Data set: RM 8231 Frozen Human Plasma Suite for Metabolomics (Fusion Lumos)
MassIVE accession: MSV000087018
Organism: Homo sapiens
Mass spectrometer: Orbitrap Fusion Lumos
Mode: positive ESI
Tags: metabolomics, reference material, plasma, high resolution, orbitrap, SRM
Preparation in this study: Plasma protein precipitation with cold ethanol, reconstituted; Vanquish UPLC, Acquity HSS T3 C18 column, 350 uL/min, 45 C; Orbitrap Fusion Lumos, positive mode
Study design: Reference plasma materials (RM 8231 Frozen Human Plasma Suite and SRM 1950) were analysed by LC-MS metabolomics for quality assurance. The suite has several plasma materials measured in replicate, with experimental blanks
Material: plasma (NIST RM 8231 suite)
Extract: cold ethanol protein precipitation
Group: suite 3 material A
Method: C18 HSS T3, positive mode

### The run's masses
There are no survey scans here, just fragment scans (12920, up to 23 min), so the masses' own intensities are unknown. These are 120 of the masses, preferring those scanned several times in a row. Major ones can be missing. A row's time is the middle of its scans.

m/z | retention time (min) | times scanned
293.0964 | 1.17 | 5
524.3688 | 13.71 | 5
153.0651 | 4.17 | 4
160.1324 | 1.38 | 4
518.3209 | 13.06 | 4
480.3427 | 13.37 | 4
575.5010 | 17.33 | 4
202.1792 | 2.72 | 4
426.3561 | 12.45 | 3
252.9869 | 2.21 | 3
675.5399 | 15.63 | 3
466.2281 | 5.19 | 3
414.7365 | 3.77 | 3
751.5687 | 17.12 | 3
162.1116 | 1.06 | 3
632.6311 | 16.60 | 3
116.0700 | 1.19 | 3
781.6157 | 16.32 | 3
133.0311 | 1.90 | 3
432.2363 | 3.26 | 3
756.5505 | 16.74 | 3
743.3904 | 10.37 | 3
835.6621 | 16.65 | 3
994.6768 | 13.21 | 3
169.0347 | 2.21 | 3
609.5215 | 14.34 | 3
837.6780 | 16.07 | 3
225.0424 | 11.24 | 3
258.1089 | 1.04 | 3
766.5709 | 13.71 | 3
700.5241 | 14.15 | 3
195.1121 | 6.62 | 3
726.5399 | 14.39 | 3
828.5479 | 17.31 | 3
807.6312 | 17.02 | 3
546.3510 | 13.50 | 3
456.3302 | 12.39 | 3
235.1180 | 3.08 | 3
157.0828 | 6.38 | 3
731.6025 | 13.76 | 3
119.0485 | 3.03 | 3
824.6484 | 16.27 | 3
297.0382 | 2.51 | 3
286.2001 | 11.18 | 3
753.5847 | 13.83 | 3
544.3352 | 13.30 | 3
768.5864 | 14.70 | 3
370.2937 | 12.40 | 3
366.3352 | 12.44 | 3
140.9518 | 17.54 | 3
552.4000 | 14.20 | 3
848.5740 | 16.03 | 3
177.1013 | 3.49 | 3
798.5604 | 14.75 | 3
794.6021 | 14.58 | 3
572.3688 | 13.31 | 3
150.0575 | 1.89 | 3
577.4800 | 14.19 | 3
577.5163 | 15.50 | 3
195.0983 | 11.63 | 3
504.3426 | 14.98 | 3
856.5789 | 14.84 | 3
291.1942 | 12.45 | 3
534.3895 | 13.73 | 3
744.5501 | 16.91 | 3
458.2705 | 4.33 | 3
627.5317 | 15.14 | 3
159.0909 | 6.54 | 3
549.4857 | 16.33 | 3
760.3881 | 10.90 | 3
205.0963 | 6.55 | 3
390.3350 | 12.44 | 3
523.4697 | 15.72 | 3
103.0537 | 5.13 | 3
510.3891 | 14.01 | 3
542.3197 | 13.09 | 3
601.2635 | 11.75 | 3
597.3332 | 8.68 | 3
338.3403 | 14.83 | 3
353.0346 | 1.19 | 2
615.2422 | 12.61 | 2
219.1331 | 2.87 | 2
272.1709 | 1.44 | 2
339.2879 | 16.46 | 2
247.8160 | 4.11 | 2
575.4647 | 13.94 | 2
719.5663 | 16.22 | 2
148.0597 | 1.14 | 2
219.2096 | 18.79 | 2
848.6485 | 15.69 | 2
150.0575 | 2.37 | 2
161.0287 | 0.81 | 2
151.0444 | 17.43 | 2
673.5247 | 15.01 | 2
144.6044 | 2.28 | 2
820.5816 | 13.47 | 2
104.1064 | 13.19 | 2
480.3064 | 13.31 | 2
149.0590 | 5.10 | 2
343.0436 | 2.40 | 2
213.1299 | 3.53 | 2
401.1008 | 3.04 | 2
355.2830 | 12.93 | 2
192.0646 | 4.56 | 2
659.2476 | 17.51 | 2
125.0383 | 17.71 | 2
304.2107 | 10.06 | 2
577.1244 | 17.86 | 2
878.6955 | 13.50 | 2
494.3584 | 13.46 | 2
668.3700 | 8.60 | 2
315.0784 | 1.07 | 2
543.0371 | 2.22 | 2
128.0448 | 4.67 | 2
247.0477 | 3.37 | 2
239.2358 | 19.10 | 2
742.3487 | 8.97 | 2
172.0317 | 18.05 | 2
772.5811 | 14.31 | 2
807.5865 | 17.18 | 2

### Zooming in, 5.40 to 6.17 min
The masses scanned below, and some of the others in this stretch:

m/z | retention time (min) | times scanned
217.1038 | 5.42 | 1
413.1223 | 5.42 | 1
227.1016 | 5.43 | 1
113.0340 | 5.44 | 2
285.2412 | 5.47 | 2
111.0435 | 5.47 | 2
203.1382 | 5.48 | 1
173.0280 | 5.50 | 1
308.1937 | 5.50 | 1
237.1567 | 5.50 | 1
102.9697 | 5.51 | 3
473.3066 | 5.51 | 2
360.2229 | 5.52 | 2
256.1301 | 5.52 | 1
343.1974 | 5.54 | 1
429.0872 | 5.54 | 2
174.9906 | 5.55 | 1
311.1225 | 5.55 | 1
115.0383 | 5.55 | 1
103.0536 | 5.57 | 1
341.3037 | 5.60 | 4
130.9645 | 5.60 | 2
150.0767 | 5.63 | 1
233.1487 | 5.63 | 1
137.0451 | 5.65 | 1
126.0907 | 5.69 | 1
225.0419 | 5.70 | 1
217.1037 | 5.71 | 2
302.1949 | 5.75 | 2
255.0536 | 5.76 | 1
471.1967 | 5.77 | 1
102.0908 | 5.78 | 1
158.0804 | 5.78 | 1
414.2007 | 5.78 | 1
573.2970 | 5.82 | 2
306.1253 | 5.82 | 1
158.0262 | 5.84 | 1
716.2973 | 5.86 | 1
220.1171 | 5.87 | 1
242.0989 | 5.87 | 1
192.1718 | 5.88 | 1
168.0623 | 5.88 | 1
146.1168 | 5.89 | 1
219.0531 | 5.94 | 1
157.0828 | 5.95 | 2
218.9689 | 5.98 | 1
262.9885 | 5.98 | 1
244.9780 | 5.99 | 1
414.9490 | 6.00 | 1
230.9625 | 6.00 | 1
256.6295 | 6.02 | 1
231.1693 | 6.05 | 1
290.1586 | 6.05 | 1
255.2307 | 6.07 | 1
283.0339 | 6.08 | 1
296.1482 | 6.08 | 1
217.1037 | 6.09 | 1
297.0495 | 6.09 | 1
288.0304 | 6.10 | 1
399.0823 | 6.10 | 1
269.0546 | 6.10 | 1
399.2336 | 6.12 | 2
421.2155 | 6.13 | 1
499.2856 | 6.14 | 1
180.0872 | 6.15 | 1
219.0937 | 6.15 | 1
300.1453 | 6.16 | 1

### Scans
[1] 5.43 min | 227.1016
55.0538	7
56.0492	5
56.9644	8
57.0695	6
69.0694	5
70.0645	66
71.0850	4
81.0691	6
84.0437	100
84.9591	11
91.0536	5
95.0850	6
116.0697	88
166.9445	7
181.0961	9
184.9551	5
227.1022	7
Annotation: Tentative: PyroGlu-Pro (C10H14N2O4, [M+H]+), C1(C(=O)N2CCCC2C(=O)O)CCC(=O)N1, or a close isomer.
Assigned peaks: 227.1022: precursor; 181.0961: C9H13N2O2+ (loss of CH2O2); 116.0697: C5H10NO2+; 84.0437: C4H6NO+; 70.0645: C4H8N+; 56.0492: C3H6N+

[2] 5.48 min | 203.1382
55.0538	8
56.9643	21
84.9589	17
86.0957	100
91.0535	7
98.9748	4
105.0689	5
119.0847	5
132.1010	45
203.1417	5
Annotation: Likely formula C9H18N2O3 ([M+H]+, ion C9H19N2O3+). Class: Carboxylic acids and derivatives.
Assigned peaks: 132.1010: C6H14NO2+ (loss of C3H5NO); 105.0689: C8H9+; 91.0535: C7H7+; 86.0957: C5H12N+; 55.0538: C4H7+
Chance of each structure for C9H18N2O3 [M+H]+: Ala-Leu, CC(C)CC(NC(=O)C(C)N)C(=O)O, p=0.36; something else, p=0.64

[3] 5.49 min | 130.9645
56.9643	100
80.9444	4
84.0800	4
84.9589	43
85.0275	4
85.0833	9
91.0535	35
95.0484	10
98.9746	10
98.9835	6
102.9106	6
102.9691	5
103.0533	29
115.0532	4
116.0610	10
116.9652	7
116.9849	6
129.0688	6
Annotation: Probably not a sample metabolite as such: calcium adduct ion, CaC2H3O4+. This scan alone may not settle the call.

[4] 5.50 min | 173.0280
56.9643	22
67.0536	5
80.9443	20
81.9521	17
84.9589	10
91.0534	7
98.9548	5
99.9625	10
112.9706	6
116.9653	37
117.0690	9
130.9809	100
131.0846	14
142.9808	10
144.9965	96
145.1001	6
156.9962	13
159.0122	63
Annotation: Likely inorganic or metal-containing ion. This scan alone may not settle the call.

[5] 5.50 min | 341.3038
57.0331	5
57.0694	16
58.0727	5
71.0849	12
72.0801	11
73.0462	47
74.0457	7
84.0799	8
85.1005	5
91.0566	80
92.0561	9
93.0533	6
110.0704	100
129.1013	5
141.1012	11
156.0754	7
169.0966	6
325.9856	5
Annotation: Composition C21H41O3+; not identified further. This scan alone may not settle the call. Much of the strong signal is not assigned to this ion.

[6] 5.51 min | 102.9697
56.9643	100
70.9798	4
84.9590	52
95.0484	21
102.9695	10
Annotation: Probably not a sample metabolite as such: calcium adduct ion, CaCH3O3+.

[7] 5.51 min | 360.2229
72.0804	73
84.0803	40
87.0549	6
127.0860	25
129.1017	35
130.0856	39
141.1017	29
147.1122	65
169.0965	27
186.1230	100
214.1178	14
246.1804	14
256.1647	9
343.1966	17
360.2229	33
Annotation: Composition C15H30N5O5+; not identified further. Possibly formed in the source.
Assigned peaks: 360.2229: precursor; 214.1178: C9H16N3O3+; 186.1230: C8H16N3O2+; 169.0965: C8H13N2O2+; 147.1122: C6H15N2O2+; 141.1017: C7H13N2O+; 130.0856: C6H12NO2+; 129.1017: C6H13N2O+; 127.0860: C6H11N2O+; 87.0549: C3H7N2O+; 84.0803: C5H10N+; 72.0804: C4H10N+

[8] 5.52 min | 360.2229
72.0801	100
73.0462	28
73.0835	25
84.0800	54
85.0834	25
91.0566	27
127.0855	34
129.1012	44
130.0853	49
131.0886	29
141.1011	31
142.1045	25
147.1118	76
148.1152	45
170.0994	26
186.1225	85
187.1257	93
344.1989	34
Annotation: Tentative composition C15H30N5O5+. Possibly formed in the source.
Assigned peaks: 186.1225: C8H16N3O2+; 147.1118: C6H15N2O2+; 141.1011: C7H13N2O+; 130.0853: C6H12NO2+; 129.1012: C6H13N2O+; 127.0855: C6H11N2O+; 84.0800: C5H10N+; 72.0801: C4H10N+

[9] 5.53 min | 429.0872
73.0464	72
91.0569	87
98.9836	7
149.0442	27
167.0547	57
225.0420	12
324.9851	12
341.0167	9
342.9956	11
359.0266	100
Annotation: Likely siloxane background ion.

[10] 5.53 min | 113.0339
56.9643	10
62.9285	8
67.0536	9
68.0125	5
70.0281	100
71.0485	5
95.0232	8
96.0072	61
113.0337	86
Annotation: [M+H]+ of C4H4N2O2; best candidate, uncertain: Uracil, O=c1cc[nH]c(=O)[nH]1. Class: Diazines.
Assigned peaks: 113.0337: precursor; 96.0072: C4H2NO2+ (loss of NH3); 95.0232: C4H3N2O+ (loss of H2O); 70.0281: C3H4NO+ (loss of HNCO); 68.0125: C3H2NO+ (loss of CH3NO)
Chance of each structure for C4H4N2O2 [M+H]+: Uracil, O=c1cc[nH]c(=O)[nH]1, p=0.61; something else, p=0.39

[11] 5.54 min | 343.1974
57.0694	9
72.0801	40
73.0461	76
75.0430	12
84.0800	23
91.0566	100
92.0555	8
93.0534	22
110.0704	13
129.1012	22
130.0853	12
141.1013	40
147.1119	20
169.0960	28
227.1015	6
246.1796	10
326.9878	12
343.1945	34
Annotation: Tentative composition C15H27N4O5+. Possibly formed in the source.
Assigned peaks: 343.1945: precursor; 246.1796: C11H24N3O3+ (loss of C4H3NO2); 227.1015: C10H15N2O4+; 169.0960: C8H13N2O2+; 147.1119: C6H15N2O2+; 141.1013: C7H13N2O+; 130.0853: C6H12NO2+; 129.1012: C6H13N2O+; 110.0704: C5H8N3+; 93.0534: C3H9O3+; 84.0800: C5H10N+; 75.0430: C3H7O2+; 72.0801: C4H10N+; 57.0694: C4H9+

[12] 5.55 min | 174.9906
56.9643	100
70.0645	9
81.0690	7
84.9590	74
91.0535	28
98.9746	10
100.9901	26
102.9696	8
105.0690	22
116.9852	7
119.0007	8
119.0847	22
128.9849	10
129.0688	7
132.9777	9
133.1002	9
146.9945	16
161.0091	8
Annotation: Neutral losses: CO to 146.9945, CH2O2 to 128.9849, C2H2O3 to 100.9901.

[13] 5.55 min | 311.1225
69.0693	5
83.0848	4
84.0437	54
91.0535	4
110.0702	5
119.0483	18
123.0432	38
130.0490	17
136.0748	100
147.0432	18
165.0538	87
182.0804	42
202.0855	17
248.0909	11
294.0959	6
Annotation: [M+H]+, C14H18N2O6, NC(CCC(=O)NC(Cc1ccc(O)cc1)C(=O)O)C(=O)O, Glutamyltyrosine [level 2]. Compound class: Organic acids and derivatives / Carboxylic acids and derivatives.
Assigned peaks: 294.0959: C14H16NO6+ (loss of NH3); 202.0855: C12H12NO2+; 182.0804: C9H12NO3+ (*NC(Cc1ccc(O)cc1)C(=O)O); 165.0538: C9H9O3+ (*C(Cc1ccc(O)cc1)C(=O)O); 147.0432: C9H7O2+; 136.0748: C8H10NO+ tyrosine immonium; 130.0490: C5H8NO3+ (*C(=O)CCC(N)C(=O)O); 123.0432: C7H7O2+; 119.0483: C8H7O+; 91.0535: C7H7+ benzyl/tropylium; 84.0437: C4H6NO+

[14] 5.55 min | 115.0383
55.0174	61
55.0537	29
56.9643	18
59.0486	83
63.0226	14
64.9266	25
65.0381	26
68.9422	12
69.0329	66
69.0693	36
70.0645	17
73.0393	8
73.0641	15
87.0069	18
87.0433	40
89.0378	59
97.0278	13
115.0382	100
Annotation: Neutral losses: CO to 87.0433, C2H4 to 87.0069, CH2O2 to 69.0329, C2H4O2 to 55.0174. Small ions: 97.0278 C5H5O2+, 87.0433 C4H7O2+, 87.0069 C3H3O3+, 73.0393 C2H5N2O+, 69.0329 C4H5O+, 65.0381 C5H5+, 63.0226 C5H3+, 59.0486 C3H7O+, 55.0537 C4H7+, 55.0174 C3H3O+.

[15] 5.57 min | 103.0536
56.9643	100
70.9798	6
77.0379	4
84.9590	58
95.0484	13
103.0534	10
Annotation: Tentative composition C8H7+. Possibly formed in the source. Much of the strong signal is not assigned to this ion.

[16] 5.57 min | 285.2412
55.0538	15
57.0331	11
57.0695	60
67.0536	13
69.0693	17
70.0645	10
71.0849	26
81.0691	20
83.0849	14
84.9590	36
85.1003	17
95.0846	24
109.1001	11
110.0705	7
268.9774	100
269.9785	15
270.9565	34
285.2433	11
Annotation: Small ions: 109.1001 C8H13+, 95.0846 C7H11+, 85.1003 C6H13+, 83.0849 C6H11+, 81.0691 C6H9+, 71.0849 C5H11+, 70.0645 C4H8N+, 69.0693 C5H9+, 67.0536 C5H7+, 57.0695 C4H9+, 57.0331 C3H5O+, 55.0538 C4H7+.

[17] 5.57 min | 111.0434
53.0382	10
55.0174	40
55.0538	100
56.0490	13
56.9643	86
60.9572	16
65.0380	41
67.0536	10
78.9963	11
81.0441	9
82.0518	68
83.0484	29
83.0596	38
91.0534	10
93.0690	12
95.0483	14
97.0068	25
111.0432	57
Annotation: Likely formula C6H6O2 ([M+H]+, ion C6H7O2+).

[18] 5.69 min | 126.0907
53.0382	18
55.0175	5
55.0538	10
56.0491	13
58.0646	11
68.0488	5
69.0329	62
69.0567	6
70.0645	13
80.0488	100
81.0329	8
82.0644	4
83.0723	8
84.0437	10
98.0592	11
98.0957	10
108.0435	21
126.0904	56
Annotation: Composition C7H12NO+; not identified further.
Assigned peaks: 126.0904: precursor; 98.0957: C6H12N+ (loss of CO); 98.0592: C5H8NO+ (loss of C2H4); 84.0437: C4H6NO+ (loss of C3H6); 82.0644: C5H8N+ (loss of C2H4O); 81.0329: C5H5O+ (loss of C2H7N); 80.0488: C5H6N+ (loss of C2H6O); 70.0645: C4H8N+ (loss of C3H4O); 69.0329: C4H5O+ (loss of C3H7N); 68.0488: C4H6N+ (loss of C3H6O); 58.0646: C3H8N+ (loss of C4H4O); 56.0491: C3H6N+ (loss of C4H6O); 55.0538: C4H7+ (loss of C3H5NO); 55.0175: C3H3O+ (loss of C4H9N); 53.0382: C4H5+ (loss of C3H7NO)

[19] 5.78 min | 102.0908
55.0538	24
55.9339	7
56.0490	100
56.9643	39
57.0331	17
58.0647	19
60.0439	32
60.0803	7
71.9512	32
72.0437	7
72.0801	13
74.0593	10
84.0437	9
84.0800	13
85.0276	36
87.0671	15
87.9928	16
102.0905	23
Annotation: Composition C5H12NO+; not identified further. Possibly formed in the source.
Assigned peaks: 102.0905: precursor; 84.0800: C5H10N+ (loss of H2O); 74.0593: C3H8NO+ (loss of C2H4); 72.0801: C4H10N+ (loss of CH2O); 72.0437: C3H6NO+ (loss of C2H6); 60.0803: C3H10N+ (loss of C2H2O); 60.0439: C2H6NO+ (loss of C3H6); 58.0647: C3H8N+ (loss of C2H4O); 57.0331: C3H5O+ (loss of C2H7N); 56.0490: C3H6N+ (loss of C2H6O); 55.0538: C4H7+ (loss of CH5NO)

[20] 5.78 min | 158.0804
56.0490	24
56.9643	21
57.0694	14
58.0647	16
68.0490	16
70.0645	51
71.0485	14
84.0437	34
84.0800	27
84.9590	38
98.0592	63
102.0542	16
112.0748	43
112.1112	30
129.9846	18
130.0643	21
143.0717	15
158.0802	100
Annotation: Likely formula C7H11NO3 ([M+H]+, ion C7H12NO3+).
Assigned peaks: 158.0802: precursor; 112.0748: C6H10NO+ (loss of CH2O2); 102.0542: C4H8NO2+ (loss of C3H4O); 98.0592: C5H8NO+ (loss of C2H4O2); 84.0800: C5H10N+ (loss of C2H2O3); 84.0437: C4H6NO+ (loss of C3H6O2); 71.0485: C4H7O+ (loss of C3H5NO2); 70.0645: C4H8N+ (loss of C3H4O3); 68.0490: C4H6N+ (loss of C3H6O3); 58.0647: C3H8N+; 57.0694: C4H9+; 56.0490: C3H6N+

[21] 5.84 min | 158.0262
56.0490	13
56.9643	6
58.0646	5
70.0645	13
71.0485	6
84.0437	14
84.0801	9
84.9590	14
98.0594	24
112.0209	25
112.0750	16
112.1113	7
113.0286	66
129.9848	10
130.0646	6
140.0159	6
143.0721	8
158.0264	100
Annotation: Likely formula C6H7NO2S ([M+H]+, ion C6H8NO2S+).
Assigned peaks: 158.0264: precursor; 140.0159: C6H6NOS+ (loss of H2O); 112.0209: C5H6NS+ (loss of CH2O2); 98.0594: C5H8NO+ (loss of COS); 84.0437: C4H6NO+ (loss of C2H2OS); 71.0485: C4H7O+ (loss of C2HNOS); 70.0645: C4H8N+ (loss of C2O2S); 58.0646: C3H8N+ (loss of C3O2S); 56.0490: C3H6N+
Chance of each structure for C6H7NO2S [M+H]+: Cc1ncsc1CC(=O)O, p=0.41; something else, p=0.59

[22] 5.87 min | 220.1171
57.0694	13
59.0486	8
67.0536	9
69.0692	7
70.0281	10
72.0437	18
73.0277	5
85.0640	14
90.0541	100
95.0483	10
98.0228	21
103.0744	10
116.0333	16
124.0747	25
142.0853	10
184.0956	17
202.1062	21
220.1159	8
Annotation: [M+H]+ of pantothenic acid (C9H17NO5); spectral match. CC(C)(CO)C(O)C(=O)NCCC(=O)O.
Assigned peaks: 220.1159: precursor; 202.1062: C9H16NO4+ (loss of H2O); 184.0956: C9H14NO3+ (loss of 2 H2O); 142.0853: C7H12NO2+ (loss of C2H6O3); 124.0747: C7H10NO+; 116.0333: C4H6NO3+ (*C(=O)NCCC(=O)O); 103.0744: C5H11O2+ (*C(O)C(C)(C)CO); 98.0228: C4H4NO2+; 95.0483: C6H7O+; 90.0541: C3H8NO2+; 85.0640: C5H9O+; 73.0277: C3H5O2+; 72.0437: C3H6NO+; 70.0281: C3H4NO+; 69.0692: C5H9+; 67.0536: C5H7+; 59.0486: C3H7O+; 57.0694: C4H9+

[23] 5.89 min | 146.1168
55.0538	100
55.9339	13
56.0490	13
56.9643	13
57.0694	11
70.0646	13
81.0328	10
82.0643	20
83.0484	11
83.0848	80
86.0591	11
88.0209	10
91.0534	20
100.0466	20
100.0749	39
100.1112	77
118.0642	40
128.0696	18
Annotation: Composition C7H16NO2+; not identified further.
Assigned peaks: 100.1112: C6H14N+ (loss of CH2O2); 100.0749: C5H10NO+ (loss of C2H6O); 86.0591: C4H8NO+ (loss of C3H8O); 83.0848: C6H11+ (loss of CH5NO2); 83.0484: C5H7O+; 82.0643: C5H8N+; 70.0646: C4H8N+ (loss of C3H8O2); 57.0694: C4H9+ (loss of C3H7NO2); 56.0490: C3H6N+ (loss of C4H10O2); 55.0538: C4H7+ (loss of C3H9NO2)

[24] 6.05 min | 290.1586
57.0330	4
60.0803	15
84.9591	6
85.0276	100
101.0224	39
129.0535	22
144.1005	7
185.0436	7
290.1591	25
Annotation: [M+H]+ of CAR 6:1;O2, C13H23NO6 (rule-based lipid annotation).
Assigned peaks: 290.1591: precursor; 144.1005: C7H14NO2+; 129.0535: C6H9O3+; 101.0224: C4H5O3+; 85.0276: C4H5O2+; 60.0803: C3H10N+; 57.0330: C3H5O+

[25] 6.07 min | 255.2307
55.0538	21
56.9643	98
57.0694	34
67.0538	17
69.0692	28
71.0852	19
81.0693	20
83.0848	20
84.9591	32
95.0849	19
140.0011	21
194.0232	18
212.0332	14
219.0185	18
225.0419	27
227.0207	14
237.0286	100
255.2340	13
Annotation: Composition C16H31O2+; not identified further.

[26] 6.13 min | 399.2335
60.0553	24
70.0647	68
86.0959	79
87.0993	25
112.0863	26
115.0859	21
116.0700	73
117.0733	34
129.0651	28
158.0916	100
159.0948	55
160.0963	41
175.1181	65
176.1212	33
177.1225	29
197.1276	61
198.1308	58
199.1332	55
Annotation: [M+H]+ of C17H30N6O5. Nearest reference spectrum Pyroglutamylisoleucylarginine, CCC(C)C(NC(=O)C1CCC(=O)N1)C(=O)NC(CCCN=C(N)N)C(=O)O; the fit is partial, so an isomer is as likely. Class: Polypeptides.
Assigned peaks: 197.1276: C10H17N2O2+; 175.1181: C6H15N4O2+; 158.0916: C6H12N3O2+; 129.0651: C5H9N2O2+; 116.0700: C5H10NO2+; 115.0859: C5H11N2O+; 112.0863: C5H10N3+; 86.0959: C5H12N+; 70.0647: C4H8N+

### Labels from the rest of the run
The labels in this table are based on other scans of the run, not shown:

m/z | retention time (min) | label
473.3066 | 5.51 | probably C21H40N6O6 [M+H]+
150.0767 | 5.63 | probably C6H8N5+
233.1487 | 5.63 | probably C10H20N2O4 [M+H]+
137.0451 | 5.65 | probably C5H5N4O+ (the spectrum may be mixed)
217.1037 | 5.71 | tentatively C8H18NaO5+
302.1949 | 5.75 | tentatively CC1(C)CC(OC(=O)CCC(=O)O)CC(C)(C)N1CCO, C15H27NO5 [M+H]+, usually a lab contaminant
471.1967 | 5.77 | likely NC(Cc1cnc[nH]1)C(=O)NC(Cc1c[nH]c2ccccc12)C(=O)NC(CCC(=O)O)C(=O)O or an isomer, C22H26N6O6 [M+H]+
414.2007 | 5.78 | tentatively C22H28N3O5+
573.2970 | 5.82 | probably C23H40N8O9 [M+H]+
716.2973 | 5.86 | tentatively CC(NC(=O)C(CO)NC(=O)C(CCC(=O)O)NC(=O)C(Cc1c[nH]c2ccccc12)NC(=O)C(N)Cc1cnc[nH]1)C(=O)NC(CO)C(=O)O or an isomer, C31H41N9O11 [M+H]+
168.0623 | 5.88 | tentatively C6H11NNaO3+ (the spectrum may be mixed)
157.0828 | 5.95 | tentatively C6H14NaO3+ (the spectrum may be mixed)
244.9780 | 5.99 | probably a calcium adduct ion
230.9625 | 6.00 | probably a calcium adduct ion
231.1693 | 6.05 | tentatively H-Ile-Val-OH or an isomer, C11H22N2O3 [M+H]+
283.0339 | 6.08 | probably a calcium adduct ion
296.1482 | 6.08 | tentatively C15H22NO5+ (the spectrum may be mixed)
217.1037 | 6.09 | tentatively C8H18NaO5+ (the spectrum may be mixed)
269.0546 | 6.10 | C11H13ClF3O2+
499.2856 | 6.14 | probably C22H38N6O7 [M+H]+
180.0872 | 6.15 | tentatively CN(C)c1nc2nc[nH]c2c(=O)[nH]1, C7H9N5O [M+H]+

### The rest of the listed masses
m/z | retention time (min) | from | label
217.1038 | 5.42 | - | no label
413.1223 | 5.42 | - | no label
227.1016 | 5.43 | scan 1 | tentatively PyroGlu-Pro or an isomer, C10H14N2O4 [M+H]+
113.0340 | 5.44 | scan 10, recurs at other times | tentatively Uracil, C4H4N2O2 [M+H]+ (perhaps background, or a peak's tail)
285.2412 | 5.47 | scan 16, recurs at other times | no label (perhaps background, or a peak's tail)
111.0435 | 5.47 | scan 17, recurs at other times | probably C6H6O2 [M+H]+ (perhaps background, or a peak's tail)
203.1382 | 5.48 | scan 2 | probably C9H18N2O3 [M+H]+
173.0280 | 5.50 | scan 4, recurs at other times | probably an inorganic or metal-containing ion (perhaps background, or a peak's tail)
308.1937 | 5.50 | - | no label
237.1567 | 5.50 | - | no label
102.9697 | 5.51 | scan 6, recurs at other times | probably a calcium adduct ion (perhaps background, or a peak's tail)
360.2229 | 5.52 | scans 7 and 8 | C15H30N5O5+
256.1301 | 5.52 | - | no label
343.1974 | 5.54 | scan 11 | tentatively C15H27N4O5+
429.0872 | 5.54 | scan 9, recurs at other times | probably a siloxane background ion (perhaps background, or a peak's tail)
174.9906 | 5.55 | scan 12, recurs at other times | no label (perhaps background, or a peak's tail)
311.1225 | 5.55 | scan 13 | putatively Glutamyltyrosine, C14H18N2O6 [M+H]+
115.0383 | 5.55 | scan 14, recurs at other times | no label (perhaps background, or a peak's tail)
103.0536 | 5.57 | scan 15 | tentatively C8H7+ (the spectrum may be mixed)
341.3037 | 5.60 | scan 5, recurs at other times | probably C21H41O3+ (the spectrum may be mixed) (perhaps background, or a peak's tail)
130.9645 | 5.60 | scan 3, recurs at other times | probably a calcium adduct ion (perhaps background, or a peak's tail)
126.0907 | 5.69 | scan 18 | C7H12NO+
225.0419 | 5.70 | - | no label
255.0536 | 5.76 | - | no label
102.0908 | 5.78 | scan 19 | C5H12NO+
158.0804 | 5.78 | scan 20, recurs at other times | probably C7H11NO3 [M+H]+ (perhaps background, or a peak's tail)
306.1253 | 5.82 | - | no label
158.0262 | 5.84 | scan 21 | probably C6H7NO2S [M+H]+
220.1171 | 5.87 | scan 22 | putatively pantothenic acid, C9H17NO5 [M+H]+
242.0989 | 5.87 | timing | probably [M+Na]+ of the molecule that gives 220.1171 (putatively pantothenic acid)
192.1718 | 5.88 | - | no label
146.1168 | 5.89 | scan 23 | C7H16NO2+
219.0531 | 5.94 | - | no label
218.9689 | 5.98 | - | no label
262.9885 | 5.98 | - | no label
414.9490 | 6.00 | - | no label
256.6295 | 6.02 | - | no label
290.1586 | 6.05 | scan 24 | CAR 6:1;O2, C13H23NO6 [M+H]+
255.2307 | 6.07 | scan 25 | probably C16H31O2+
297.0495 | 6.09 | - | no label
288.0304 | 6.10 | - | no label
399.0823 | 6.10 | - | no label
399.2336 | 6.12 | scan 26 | tentatively Pyroglutamylisoleucylarginine or an isomer, C17H30N6O5 [M+H]+
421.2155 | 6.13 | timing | probably [M+Na]+ of the molecule that gives 399.2336 (tentatively Pyroglutamylisoleucylarginine or an isomer)
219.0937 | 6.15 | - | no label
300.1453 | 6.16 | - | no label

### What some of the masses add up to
- At 5.87 min, 2 masses probably come from one molecule, putatively pantothenic acid (C9H17NO5): 220.1171 [M+H]+ and 242.0989 [M+Na]+.
- At 6.12 min, 2 masses probably come from one molecule, tentatively Pyroglutamylisoleucylarginine or an isomer (C17H30N6O5): 399.2336 [M+H]+ and 421.2155 [M+Na]+.